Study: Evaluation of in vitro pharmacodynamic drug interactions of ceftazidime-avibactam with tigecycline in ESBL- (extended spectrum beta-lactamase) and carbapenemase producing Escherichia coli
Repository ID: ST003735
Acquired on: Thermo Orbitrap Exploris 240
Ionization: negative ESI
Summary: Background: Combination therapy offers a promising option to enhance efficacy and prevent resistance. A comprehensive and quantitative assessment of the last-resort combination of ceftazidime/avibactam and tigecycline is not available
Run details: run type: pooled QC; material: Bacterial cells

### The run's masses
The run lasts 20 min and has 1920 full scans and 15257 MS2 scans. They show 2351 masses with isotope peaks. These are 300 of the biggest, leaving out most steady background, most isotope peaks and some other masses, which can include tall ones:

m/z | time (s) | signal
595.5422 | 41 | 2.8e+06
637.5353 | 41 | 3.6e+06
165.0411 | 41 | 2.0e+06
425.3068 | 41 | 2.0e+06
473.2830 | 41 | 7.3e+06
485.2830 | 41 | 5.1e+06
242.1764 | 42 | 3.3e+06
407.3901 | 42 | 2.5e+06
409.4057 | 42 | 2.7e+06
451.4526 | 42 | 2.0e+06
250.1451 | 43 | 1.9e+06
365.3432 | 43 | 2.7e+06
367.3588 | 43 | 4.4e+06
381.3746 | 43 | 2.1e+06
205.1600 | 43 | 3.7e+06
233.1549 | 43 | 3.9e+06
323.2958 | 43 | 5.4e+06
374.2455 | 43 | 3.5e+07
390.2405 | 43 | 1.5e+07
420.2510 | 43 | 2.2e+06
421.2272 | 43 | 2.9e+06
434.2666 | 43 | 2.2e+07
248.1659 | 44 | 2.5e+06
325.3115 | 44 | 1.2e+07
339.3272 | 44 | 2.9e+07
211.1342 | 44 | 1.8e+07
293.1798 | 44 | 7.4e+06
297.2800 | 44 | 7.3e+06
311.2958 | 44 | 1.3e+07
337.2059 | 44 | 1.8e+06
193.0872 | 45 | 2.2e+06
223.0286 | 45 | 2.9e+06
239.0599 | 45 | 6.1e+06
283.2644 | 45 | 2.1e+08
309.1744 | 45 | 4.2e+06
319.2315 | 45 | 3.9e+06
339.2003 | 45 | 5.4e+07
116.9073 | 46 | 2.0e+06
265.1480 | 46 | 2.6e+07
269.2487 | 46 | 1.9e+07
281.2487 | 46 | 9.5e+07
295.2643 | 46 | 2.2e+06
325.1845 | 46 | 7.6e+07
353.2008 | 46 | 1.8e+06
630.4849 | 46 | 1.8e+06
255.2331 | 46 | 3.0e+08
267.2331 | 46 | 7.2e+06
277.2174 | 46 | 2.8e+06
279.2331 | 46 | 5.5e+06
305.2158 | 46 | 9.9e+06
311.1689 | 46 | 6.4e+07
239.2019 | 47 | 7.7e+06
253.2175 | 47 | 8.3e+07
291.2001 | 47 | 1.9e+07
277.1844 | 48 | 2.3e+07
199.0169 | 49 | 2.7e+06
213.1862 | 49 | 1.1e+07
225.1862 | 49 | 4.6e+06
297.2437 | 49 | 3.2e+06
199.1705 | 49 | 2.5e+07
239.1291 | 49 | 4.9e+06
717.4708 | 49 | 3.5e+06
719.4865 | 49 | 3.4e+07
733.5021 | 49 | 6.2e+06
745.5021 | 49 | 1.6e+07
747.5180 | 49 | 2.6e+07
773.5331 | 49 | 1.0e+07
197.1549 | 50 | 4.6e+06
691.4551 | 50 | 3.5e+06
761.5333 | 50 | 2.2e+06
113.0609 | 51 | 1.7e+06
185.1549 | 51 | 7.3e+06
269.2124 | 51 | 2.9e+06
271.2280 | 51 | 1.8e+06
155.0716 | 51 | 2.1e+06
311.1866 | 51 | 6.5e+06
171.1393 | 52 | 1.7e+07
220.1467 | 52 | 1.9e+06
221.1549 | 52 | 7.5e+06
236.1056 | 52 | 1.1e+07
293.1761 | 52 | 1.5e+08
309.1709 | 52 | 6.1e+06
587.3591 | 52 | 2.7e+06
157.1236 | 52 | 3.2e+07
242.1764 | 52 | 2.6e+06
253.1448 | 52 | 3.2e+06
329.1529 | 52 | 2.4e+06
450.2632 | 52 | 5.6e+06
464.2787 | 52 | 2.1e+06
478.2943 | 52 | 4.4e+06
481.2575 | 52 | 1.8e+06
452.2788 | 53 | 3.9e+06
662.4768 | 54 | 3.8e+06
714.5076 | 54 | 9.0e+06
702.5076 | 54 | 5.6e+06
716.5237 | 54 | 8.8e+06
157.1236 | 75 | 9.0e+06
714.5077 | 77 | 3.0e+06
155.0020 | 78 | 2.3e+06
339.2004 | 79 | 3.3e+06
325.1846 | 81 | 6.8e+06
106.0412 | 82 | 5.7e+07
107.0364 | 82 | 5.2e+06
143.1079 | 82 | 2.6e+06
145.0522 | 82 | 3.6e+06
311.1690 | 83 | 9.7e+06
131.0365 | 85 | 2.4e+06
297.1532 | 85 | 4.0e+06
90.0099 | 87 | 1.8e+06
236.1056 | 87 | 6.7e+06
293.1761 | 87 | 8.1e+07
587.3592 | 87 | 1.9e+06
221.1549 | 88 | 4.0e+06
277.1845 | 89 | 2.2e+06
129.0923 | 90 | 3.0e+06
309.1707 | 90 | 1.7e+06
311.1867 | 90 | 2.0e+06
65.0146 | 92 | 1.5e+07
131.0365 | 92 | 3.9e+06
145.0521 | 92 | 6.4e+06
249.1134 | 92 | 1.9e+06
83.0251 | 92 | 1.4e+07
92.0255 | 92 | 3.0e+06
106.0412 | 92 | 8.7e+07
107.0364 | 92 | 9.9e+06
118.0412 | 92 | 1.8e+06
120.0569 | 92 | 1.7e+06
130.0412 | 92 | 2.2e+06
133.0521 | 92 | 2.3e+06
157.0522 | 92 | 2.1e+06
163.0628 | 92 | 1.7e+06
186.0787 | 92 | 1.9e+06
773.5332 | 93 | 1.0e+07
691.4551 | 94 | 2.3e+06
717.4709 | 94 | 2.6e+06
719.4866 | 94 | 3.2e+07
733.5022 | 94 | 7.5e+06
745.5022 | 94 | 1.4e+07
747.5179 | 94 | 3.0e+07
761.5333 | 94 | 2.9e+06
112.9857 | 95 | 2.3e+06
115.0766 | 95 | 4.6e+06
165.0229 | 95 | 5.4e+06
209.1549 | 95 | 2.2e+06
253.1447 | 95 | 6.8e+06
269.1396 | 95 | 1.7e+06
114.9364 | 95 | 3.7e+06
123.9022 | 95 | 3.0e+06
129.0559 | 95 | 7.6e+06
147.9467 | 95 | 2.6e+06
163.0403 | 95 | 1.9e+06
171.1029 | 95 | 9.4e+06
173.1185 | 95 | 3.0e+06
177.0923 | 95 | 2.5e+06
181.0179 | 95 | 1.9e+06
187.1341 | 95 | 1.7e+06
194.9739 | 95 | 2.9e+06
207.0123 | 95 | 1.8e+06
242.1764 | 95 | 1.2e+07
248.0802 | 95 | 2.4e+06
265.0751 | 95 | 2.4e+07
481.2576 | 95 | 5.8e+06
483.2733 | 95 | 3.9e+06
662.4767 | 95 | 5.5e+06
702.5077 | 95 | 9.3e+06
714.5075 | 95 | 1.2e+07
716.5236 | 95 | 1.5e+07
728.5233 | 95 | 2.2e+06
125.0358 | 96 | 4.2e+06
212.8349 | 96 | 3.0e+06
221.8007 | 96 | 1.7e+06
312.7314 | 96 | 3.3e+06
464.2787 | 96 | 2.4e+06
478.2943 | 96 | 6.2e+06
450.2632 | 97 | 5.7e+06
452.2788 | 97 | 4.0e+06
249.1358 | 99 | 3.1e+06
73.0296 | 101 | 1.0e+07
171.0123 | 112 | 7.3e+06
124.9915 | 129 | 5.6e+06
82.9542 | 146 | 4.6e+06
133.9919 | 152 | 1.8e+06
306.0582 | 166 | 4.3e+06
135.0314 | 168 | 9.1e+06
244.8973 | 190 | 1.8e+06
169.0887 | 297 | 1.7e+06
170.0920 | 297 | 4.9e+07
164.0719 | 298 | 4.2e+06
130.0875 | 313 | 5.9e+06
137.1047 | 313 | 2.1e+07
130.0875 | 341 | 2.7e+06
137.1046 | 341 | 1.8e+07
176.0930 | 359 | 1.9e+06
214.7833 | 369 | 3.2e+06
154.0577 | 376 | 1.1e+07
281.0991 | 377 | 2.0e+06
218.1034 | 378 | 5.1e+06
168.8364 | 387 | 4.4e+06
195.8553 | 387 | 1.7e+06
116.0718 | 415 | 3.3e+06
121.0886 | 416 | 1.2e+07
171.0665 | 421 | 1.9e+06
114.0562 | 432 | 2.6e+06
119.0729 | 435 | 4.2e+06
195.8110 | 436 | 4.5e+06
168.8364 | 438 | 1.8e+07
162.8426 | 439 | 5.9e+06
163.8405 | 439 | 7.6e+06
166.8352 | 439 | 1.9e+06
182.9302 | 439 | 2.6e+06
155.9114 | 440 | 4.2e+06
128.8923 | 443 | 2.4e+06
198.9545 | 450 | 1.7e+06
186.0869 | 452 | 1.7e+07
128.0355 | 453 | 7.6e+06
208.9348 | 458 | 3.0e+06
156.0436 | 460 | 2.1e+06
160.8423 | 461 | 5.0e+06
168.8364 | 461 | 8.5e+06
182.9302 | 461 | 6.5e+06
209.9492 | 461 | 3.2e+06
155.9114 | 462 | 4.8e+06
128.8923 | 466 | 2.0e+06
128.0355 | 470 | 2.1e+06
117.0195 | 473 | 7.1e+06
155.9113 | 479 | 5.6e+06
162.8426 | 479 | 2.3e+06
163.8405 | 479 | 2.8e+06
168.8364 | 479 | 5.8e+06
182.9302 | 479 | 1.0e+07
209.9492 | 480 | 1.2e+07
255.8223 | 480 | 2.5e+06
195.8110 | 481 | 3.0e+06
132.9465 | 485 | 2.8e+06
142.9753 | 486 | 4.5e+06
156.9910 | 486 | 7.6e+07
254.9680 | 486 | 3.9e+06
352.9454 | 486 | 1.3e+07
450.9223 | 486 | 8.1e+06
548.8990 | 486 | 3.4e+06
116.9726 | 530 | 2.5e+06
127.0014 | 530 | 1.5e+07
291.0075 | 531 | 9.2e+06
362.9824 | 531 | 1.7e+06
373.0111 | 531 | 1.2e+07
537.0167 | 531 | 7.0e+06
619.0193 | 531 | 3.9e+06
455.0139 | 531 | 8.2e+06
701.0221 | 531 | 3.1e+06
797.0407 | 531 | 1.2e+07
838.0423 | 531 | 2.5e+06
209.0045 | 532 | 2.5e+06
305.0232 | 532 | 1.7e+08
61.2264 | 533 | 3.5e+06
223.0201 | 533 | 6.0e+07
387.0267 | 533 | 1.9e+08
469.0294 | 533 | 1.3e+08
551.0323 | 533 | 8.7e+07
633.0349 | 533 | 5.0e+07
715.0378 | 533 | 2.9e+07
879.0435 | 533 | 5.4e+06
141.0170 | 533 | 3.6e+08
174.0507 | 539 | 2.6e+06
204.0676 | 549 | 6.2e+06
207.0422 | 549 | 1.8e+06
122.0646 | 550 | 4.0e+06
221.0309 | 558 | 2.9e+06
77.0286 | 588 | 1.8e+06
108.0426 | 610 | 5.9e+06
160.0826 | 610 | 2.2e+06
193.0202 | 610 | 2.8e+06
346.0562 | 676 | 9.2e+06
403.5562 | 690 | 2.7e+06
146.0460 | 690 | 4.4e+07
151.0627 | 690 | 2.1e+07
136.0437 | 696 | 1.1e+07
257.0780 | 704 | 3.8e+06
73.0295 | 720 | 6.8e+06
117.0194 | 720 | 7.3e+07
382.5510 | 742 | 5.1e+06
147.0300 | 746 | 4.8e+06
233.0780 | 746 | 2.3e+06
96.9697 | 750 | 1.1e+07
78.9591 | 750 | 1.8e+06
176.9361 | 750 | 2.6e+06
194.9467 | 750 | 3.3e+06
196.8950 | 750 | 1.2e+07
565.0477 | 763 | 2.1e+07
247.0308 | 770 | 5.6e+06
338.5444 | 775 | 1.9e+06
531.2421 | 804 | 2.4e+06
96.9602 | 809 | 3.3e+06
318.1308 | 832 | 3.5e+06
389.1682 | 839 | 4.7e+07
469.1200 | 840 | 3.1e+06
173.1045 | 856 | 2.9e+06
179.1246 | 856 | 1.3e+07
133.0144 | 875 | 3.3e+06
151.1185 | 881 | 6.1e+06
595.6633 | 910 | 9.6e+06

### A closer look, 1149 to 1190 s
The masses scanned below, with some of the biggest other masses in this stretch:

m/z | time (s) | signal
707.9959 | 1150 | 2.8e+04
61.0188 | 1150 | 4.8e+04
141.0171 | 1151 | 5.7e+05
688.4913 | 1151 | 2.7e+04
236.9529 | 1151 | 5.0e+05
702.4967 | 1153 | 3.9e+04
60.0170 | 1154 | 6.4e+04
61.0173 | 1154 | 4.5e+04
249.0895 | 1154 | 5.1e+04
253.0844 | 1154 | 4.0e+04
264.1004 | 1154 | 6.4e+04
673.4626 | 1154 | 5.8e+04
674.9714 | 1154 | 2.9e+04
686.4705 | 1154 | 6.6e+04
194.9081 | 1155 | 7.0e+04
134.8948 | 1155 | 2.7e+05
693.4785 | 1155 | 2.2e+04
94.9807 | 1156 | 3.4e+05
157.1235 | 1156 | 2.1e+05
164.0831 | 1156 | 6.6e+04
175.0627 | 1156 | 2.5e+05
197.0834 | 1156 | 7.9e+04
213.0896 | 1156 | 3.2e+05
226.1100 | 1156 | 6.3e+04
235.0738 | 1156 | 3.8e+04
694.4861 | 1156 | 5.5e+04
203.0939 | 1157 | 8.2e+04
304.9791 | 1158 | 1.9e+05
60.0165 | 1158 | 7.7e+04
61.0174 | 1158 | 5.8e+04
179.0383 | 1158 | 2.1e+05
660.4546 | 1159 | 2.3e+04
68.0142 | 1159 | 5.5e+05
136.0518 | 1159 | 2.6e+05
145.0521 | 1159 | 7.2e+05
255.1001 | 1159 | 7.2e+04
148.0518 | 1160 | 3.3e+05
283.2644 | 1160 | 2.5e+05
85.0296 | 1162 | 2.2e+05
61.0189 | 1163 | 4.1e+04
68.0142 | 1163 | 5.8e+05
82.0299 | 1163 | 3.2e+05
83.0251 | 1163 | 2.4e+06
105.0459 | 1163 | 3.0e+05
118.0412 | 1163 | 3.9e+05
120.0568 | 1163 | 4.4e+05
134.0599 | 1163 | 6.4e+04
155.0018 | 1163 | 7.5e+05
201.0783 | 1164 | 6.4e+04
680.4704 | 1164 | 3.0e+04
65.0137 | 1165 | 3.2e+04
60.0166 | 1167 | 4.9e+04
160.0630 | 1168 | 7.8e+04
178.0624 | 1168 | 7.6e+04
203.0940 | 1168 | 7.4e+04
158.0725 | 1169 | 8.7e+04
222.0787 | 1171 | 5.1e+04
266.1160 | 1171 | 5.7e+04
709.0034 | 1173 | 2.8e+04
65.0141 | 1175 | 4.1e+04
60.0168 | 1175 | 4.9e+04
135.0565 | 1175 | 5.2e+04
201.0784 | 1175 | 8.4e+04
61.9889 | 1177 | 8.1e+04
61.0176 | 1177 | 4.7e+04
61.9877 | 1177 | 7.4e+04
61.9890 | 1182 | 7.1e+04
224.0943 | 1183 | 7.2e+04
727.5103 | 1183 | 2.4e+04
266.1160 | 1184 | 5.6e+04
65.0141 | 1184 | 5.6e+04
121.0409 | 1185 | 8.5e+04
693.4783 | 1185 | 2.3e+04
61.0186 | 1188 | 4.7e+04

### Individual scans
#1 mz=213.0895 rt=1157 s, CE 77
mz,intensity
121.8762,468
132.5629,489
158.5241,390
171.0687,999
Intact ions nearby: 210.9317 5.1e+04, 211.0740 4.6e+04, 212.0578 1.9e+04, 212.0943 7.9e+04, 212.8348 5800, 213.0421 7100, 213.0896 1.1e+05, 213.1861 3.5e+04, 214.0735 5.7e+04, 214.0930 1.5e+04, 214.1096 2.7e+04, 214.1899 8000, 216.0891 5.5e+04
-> Ion formula probably C10H9N6-. This scan alone may not settle the call.

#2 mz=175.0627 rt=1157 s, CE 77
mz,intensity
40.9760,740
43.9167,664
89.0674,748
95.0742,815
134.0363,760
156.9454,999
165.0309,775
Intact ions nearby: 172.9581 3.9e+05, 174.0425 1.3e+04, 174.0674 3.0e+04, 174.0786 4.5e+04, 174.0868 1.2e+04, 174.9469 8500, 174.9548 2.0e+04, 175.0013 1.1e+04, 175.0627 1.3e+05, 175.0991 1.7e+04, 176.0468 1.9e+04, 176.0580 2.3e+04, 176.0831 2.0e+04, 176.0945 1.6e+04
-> Ion formula probably C8H7N4O-. This scan alone may not settle the call. Some main peaks are unassigned, so the spectrum may be mixed.

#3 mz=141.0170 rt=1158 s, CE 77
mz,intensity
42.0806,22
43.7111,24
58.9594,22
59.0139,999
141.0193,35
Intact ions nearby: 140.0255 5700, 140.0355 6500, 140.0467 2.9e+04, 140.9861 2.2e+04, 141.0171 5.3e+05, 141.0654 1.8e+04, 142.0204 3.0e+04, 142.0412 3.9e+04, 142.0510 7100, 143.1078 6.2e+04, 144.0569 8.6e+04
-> Ion formula probably C4H6NaO4-. Another ion of the same compound would help confirm this.
Peaks: 59.0139 = C2H3O2- (loss of C2H3NaO2)

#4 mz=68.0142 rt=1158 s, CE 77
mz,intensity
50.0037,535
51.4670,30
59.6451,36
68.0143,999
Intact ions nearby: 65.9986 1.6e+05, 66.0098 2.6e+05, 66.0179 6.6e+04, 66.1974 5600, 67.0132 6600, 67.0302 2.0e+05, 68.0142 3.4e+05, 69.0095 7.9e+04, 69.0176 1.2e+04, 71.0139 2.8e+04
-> Ion C3H2NO-, likely [M-H]- of C3H3NO; structure open. This scan alone may not settle the call.
Peaks: 50.0037 = C3N- (loss of H2O) | 68.0143 = C3H2NO- (precursor)
Candidates for C3H3NO [M-H]-, with the chance of each: Propiolamide, C#CC(N)=O 0.09 | 3-oxopropanenitrile, N#CCC=O 0.07 | 2-aminocycloprop-2-en-1-one, Nc1cc1=O 0.06 | Acetyl cyanide, CC(=O)C#N 0.05 | none of these 0.73

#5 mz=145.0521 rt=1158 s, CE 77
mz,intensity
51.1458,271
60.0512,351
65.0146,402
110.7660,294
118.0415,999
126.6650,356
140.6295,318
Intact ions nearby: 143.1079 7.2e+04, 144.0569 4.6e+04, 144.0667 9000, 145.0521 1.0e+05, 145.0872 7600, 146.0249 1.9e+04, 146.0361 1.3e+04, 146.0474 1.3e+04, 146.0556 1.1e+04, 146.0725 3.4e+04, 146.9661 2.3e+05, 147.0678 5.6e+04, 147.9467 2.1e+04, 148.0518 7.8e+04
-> Ion C7H5N4-, likely [M-H]- of C7H6N4; structure open. Some main peaks are unassigned, so the spectrum may be mixed.

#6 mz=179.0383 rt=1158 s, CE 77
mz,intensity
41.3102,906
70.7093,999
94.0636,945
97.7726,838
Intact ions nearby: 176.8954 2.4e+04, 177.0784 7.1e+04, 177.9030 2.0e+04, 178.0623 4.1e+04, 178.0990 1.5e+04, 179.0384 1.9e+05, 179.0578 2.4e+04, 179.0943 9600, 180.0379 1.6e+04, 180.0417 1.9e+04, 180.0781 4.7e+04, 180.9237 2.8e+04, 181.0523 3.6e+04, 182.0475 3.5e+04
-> Ion formula probably C6H11O4S-. This scan alone may not settle the call. Some main peaks are unassigned, so the spectrum may be mixed.

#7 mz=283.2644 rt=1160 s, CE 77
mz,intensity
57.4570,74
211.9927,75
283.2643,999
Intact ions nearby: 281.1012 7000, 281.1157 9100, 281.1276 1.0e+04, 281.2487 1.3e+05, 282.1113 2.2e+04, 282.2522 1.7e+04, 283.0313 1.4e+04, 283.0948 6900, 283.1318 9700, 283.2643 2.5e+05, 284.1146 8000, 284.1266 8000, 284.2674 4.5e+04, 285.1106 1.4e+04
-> Ion formula C18H35O2-; adduct and structure open. This scan alone may not settle the call.

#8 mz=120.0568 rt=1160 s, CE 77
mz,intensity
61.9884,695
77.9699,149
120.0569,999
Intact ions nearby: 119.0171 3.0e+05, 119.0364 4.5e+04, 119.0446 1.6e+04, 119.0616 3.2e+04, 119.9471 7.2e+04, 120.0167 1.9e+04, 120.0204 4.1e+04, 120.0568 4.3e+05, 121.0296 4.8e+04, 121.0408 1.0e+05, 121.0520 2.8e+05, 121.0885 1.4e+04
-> Ion formula C6H6N3-; adduct and structure open. This scan alone may not settle the call.

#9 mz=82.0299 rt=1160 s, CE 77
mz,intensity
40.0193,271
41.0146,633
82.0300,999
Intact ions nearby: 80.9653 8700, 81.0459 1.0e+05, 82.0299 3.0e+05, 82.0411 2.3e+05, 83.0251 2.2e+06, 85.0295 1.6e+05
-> Ion formula probably C4H4NO-. This scan alone may not settle the call.

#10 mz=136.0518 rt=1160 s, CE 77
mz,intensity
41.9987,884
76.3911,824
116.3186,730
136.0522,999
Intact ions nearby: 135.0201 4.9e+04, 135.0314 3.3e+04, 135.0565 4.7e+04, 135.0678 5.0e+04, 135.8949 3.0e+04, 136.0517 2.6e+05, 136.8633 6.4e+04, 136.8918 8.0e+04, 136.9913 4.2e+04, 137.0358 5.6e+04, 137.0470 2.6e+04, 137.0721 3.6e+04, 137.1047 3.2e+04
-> Ion formula C6H6N3O-; adduct and structure open. This scan alone may not settle the call.

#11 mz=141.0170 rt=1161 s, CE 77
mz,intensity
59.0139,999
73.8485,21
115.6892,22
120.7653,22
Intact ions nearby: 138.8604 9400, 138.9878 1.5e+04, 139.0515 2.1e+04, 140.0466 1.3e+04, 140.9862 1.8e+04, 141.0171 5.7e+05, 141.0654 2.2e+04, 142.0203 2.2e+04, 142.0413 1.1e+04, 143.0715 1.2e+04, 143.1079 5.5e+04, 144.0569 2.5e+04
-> Ion formula probably C4H6NaO4-. Another ion of the same compound would help confirm this.
Peaks: 59.0139 = C2H3O2- (loss of C2H3NaO2)

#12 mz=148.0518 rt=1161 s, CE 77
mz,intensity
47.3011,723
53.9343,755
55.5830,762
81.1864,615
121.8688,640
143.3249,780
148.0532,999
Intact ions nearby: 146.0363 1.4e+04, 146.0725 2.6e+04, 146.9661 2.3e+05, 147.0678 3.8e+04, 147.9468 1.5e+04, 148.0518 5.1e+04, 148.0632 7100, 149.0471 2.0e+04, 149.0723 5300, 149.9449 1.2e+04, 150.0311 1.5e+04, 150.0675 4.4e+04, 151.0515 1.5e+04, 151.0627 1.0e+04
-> Ion formula C7H6N3O-; adduct and structure open. This scan alone may not settle the call. Some main peaks are unassigned, so the spectrum may be mixed.

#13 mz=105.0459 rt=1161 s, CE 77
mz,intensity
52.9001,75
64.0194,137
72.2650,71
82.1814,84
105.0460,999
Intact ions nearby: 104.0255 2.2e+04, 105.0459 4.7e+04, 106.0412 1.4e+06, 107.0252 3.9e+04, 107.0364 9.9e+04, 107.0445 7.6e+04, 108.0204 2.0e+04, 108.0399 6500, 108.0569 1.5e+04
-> Ion formula C6H5N2-; adduct and structure open. This scan alone may not settle the call.

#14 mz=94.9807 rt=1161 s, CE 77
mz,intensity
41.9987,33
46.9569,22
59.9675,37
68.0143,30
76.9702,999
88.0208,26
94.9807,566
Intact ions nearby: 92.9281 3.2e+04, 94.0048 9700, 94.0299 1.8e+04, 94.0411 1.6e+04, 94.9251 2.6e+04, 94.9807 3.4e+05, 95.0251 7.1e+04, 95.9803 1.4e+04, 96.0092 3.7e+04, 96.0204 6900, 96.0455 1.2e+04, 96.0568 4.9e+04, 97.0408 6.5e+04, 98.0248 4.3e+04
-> Likely inorganic or metal-containing ion.

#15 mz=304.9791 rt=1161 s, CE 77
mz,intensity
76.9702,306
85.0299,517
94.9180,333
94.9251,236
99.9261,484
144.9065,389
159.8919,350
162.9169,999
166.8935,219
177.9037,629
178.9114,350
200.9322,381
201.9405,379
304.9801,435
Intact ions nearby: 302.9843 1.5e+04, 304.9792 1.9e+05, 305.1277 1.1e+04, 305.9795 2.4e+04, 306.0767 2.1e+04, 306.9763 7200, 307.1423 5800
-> Likely inorganic or metal-containing ion.

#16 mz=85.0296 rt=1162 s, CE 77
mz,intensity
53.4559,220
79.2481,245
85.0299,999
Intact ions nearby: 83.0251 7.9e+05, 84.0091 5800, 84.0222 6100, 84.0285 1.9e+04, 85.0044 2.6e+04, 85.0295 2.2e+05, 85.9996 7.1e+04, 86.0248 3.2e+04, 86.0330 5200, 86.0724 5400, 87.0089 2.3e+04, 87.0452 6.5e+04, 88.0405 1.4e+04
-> Ion formula probably C4H5O2-. This scan alone may not settle the call.

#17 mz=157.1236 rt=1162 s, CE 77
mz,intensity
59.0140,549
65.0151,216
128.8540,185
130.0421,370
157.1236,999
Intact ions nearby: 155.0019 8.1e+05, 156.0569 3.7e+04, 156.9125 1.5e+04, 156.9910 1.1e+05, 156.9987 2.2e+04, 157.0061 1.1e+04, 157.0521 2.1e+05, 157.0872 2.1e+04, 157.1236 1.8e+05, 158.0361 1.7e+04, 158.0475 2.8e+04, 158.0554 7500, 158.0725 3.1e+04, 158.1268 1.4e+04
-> Ion C9H17O2-, likely [M-H]- of C9H18O2; structure open. The spectrum may be mixed.

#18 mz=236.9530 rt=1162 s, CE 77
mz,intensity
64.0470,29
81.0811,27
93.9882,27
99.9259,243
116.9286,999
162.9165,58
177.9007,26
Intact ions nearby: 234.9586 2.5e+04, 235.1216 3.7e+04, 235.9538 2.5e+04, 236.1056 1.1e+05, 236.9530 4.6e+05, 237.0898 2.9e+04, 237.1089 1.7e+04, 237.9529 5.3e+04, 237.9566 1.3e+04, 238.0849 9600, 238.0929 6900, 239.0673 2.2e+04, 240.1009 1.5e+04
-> Likely inorganic or metal-containing ion. This scan alone may not settle the call.

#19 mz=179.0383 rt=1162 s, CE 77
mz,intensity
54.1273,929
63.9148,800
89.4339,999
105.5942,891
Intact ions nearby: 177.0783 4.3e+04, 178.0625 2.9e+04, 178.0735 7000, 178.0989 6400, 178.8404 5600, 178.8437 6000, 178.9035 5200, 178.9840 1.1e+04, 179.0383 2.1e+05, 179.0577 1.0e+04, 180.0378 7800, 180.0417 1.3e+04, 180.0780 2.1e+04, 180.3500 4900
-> Ion formula probably C6H11O4S-. This scan alone may not settle the call. Some main peaks are unassigned, so the spectrum may be mixed.

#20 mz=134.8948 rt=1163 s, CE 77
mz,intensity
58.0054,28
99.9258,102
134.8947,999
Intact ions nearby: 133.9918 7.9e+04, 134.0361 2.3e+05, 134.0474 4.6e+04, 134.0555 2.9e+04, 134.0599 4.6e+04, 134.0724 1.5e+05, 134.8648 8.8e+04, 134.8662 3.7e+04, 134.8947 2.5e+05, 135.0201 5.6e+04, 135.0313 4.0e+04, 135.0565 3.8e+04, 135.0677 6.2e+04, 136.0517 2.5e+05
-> Likely inorganic or metal-containing ion. This scan alone may not settle the call. The spectrum may be mixed.

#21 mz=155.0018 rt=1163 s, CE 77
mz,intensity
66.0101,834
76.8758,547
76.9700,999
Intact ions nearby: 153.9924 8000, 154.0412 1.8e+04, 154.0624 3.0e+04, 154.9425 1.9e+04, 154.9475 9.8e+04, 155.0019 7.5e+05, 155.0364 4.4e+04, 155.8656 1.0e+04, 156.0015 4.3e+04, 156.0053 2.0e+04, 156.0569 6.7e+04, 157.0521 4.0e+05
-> Ion formula probably C3H7O5S-. This scan alone may not settle the call.

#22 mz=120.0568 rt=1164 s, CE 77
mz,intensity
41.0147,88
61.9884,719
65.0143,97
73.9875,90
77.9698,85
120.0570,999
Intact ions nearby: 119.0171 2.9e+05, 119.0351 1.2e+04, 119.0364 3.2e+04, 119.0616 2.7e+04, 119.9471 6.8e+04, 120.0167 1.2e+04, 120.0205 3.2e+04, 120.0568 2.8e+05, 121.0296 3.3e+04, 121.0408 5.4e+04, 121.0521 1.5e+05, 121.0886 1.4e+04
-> Ion formula C6H6N3-; adduct and structure open. This scan alone may not settle the call.

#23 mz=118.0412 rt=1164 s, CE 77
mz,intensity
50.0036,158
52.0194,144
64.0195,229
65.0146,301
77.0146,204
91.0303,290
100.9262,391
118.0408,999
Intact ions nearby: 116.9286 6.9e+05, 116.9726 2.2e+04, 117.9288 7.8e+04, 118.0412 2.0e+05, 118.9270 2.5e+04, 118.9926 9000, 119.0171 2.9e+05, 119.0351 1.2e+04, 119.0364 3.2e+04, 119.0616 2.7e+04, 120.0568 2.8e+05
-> Ion C6H4N3-, likely [M-H]- of C6H5N3; structure open.
Peaks: 50.0036 = C3N- (loss of C3H4N2) | 52.0194 = C3H2N- (loss of C3H2N2) | 64.0195 = C4H2N- (loss of C2H2N2) | 65.0146 = C3HN2- (loss of C3H3N) | 77.0146 = C4HN2- (loss of C2H3N) | 91.0303 = C5H3N2- (loss of HCN) | 118.0408 = C6H4N3- (precursor)
Candidates for C6H5N3 [M-H]-, with the chance of each: 5H-pyrrolo[2,3-b]pyrazine, c1cnc2[nH]ccc2n1 0.07 | propane-1,1,3-tricarbonitrile, N#CCCC(C#N)C#N 0.05 | Pyrazolopyrimidine, c1cnc2ccnn2c1 0.03 | none of these 0.85

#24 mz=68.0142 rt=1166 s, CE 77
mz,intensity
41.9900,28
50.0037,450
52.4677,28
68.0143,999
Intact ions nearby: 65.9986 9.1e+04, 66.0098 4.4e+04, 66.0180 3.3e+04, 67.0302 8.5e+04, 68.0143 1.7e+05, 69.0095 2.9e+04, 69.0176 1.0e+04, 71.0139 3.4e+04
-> Ion C3H2NO-, likely [M-H]- of C3H3NO; structure open.
Peaks: 50.0037 = C3N- (loss of H2O) | 68.0143 = C3H2NO- (precursor)

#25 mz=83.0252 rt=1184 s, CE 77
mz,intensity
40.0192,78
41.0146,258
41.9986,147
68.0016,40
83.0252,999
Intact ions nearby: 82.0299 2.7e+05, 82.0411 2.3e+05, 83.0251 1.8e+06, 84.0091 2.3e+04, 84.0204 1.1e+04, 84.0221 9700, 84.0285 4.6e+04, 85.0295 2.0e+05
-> Ion formula C3H3N2O-; adduct and structure open.
Peaks: 40.0192 = C2H2N- (loss of HNCO) | 41.9986 = CNO- (loss of C2H3N) | 68.0016 = C2N2O-• | 83.0252 = C3H3N2O- (precursor)

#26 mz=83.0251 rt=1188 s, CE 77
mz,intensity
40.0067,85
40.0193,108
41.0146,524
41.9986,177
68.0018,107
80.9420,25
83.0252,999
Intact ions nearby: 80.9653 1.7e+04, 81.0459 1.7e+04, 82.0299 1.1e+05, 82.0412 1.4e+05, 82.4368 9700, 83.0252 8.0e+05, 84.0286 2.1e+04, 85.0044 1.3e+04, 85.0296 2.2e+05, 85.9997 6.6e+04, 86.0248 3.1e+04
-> Ion formula C3H3N2O-; adduct and structure open.
Peaks: 40.0193 = C2H2N- (loss of HNCO) | 41.9986 = CNO- (loss of C2H3N) | 68.0018 = C2N2O-• | 83.0252 = C3H3N2O- (precursor)

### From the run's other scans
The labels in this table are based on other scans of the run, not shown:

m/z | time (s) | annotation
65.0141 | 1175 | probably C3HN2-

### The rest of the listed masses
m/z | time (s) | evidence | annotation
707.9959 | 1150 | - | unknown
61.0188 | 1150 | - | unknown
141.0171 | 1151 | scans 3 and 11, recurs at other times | tentatively C4H6NaO4- (perhaps background, or a peak's tail)
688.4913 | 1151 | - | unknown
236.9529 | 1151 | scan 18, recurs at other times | probably an inorganic or metal-containing ion (perhaps background, or a peak's tail)
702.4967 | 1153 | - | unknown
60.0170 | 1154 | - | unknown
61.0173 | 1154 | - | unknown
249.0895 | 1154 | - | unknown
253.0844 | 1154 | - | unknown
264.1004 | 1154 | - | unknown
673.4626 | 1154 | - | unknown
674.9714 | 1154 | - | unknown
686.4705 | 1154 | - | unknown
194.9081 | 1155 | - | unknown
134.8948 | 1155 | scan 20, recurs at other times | probably an inorganic or metal-containing ion (perhaps background, or a peak's tail)
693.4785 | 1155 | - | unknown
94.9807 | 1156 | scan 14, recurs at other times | probably an inorganic or metal-containing ion (perhaps background, or a peak's tail)
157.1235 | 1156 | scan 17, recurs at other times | probably C9H18O2 [M-H]- (the spectrum may be mixed) (perhaps background, or a peak's tail)
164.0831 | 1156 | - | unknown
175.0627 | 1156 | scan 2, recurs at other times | tentatively C8H7N4O- (the spectrum may be mixed) (perhaps background, or a peak's tail)
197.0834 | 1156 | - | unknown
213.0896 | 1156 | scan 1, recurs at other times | tentatively C10H9N6- (perhaps background, or a peak's tail)
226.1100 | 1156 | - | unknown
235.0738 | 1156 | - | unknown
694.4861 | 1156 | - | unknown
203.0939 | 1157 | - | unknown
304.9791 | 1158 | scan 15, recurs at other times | probably an inorganic or metal-containing ion (perhaps background, or a peak's tail)
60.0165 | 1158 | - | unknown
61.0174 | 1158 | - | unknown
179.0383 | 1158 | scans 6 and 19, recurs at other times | tentatively C6H11O4S- (the spectrum may be mixed) (perhaps background, or a peak's tail)
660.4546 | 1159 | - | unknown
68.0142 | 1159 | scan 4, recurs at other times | probably C3H3NO [M-H]- (perhaps background, or a peak's tail)
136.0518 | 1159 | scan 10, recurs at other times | probably C6H6N3O- (perhaps background, or a peak's tail)
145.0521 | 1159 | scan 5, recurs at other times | probably C7H6N4 [M-H]- (the spectrum may be mixed) (perhaps background, or a peak's tail)
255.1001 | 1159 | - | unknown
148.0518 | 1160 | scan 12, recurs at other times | probably C7H6N3O- (the spectrum may be mixed) (perhaps background, or a peak's tail)
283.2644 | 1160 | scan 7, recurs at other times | probably C18H35O2- (perhaps background, or a peak's tail)
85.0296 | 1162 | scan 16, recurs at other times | tentatively C4H5O2- (perhaps background, or a peak's tail)
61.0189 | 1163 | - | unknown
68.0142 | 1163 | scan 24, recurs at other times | probably C3H3NO [M-H]- (perhaps background, or a peak's tail)
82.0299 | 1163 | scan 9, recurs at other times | tentatively C4H4NO- (perhaps background, or a peak's tail)
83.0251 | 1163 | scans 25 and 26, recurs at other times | C3H3N2O- (perhaps background, or a peak's tail)
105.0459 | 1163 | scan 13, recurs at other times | probably C6H5N2- (perhaps background, or a peak's tail)
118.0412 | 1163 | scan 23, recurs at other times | probably C6H5N3 [M-H]- (perhaps background, or a peak's tail)
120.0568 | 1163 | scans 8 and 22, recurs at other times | probably C6H6N3- (perhaps background, or a peak's tail)
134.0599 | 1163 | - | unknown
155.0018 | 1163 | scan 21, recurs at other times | tentatively C3H7O5S- (perhaps background, or a peak's tail)
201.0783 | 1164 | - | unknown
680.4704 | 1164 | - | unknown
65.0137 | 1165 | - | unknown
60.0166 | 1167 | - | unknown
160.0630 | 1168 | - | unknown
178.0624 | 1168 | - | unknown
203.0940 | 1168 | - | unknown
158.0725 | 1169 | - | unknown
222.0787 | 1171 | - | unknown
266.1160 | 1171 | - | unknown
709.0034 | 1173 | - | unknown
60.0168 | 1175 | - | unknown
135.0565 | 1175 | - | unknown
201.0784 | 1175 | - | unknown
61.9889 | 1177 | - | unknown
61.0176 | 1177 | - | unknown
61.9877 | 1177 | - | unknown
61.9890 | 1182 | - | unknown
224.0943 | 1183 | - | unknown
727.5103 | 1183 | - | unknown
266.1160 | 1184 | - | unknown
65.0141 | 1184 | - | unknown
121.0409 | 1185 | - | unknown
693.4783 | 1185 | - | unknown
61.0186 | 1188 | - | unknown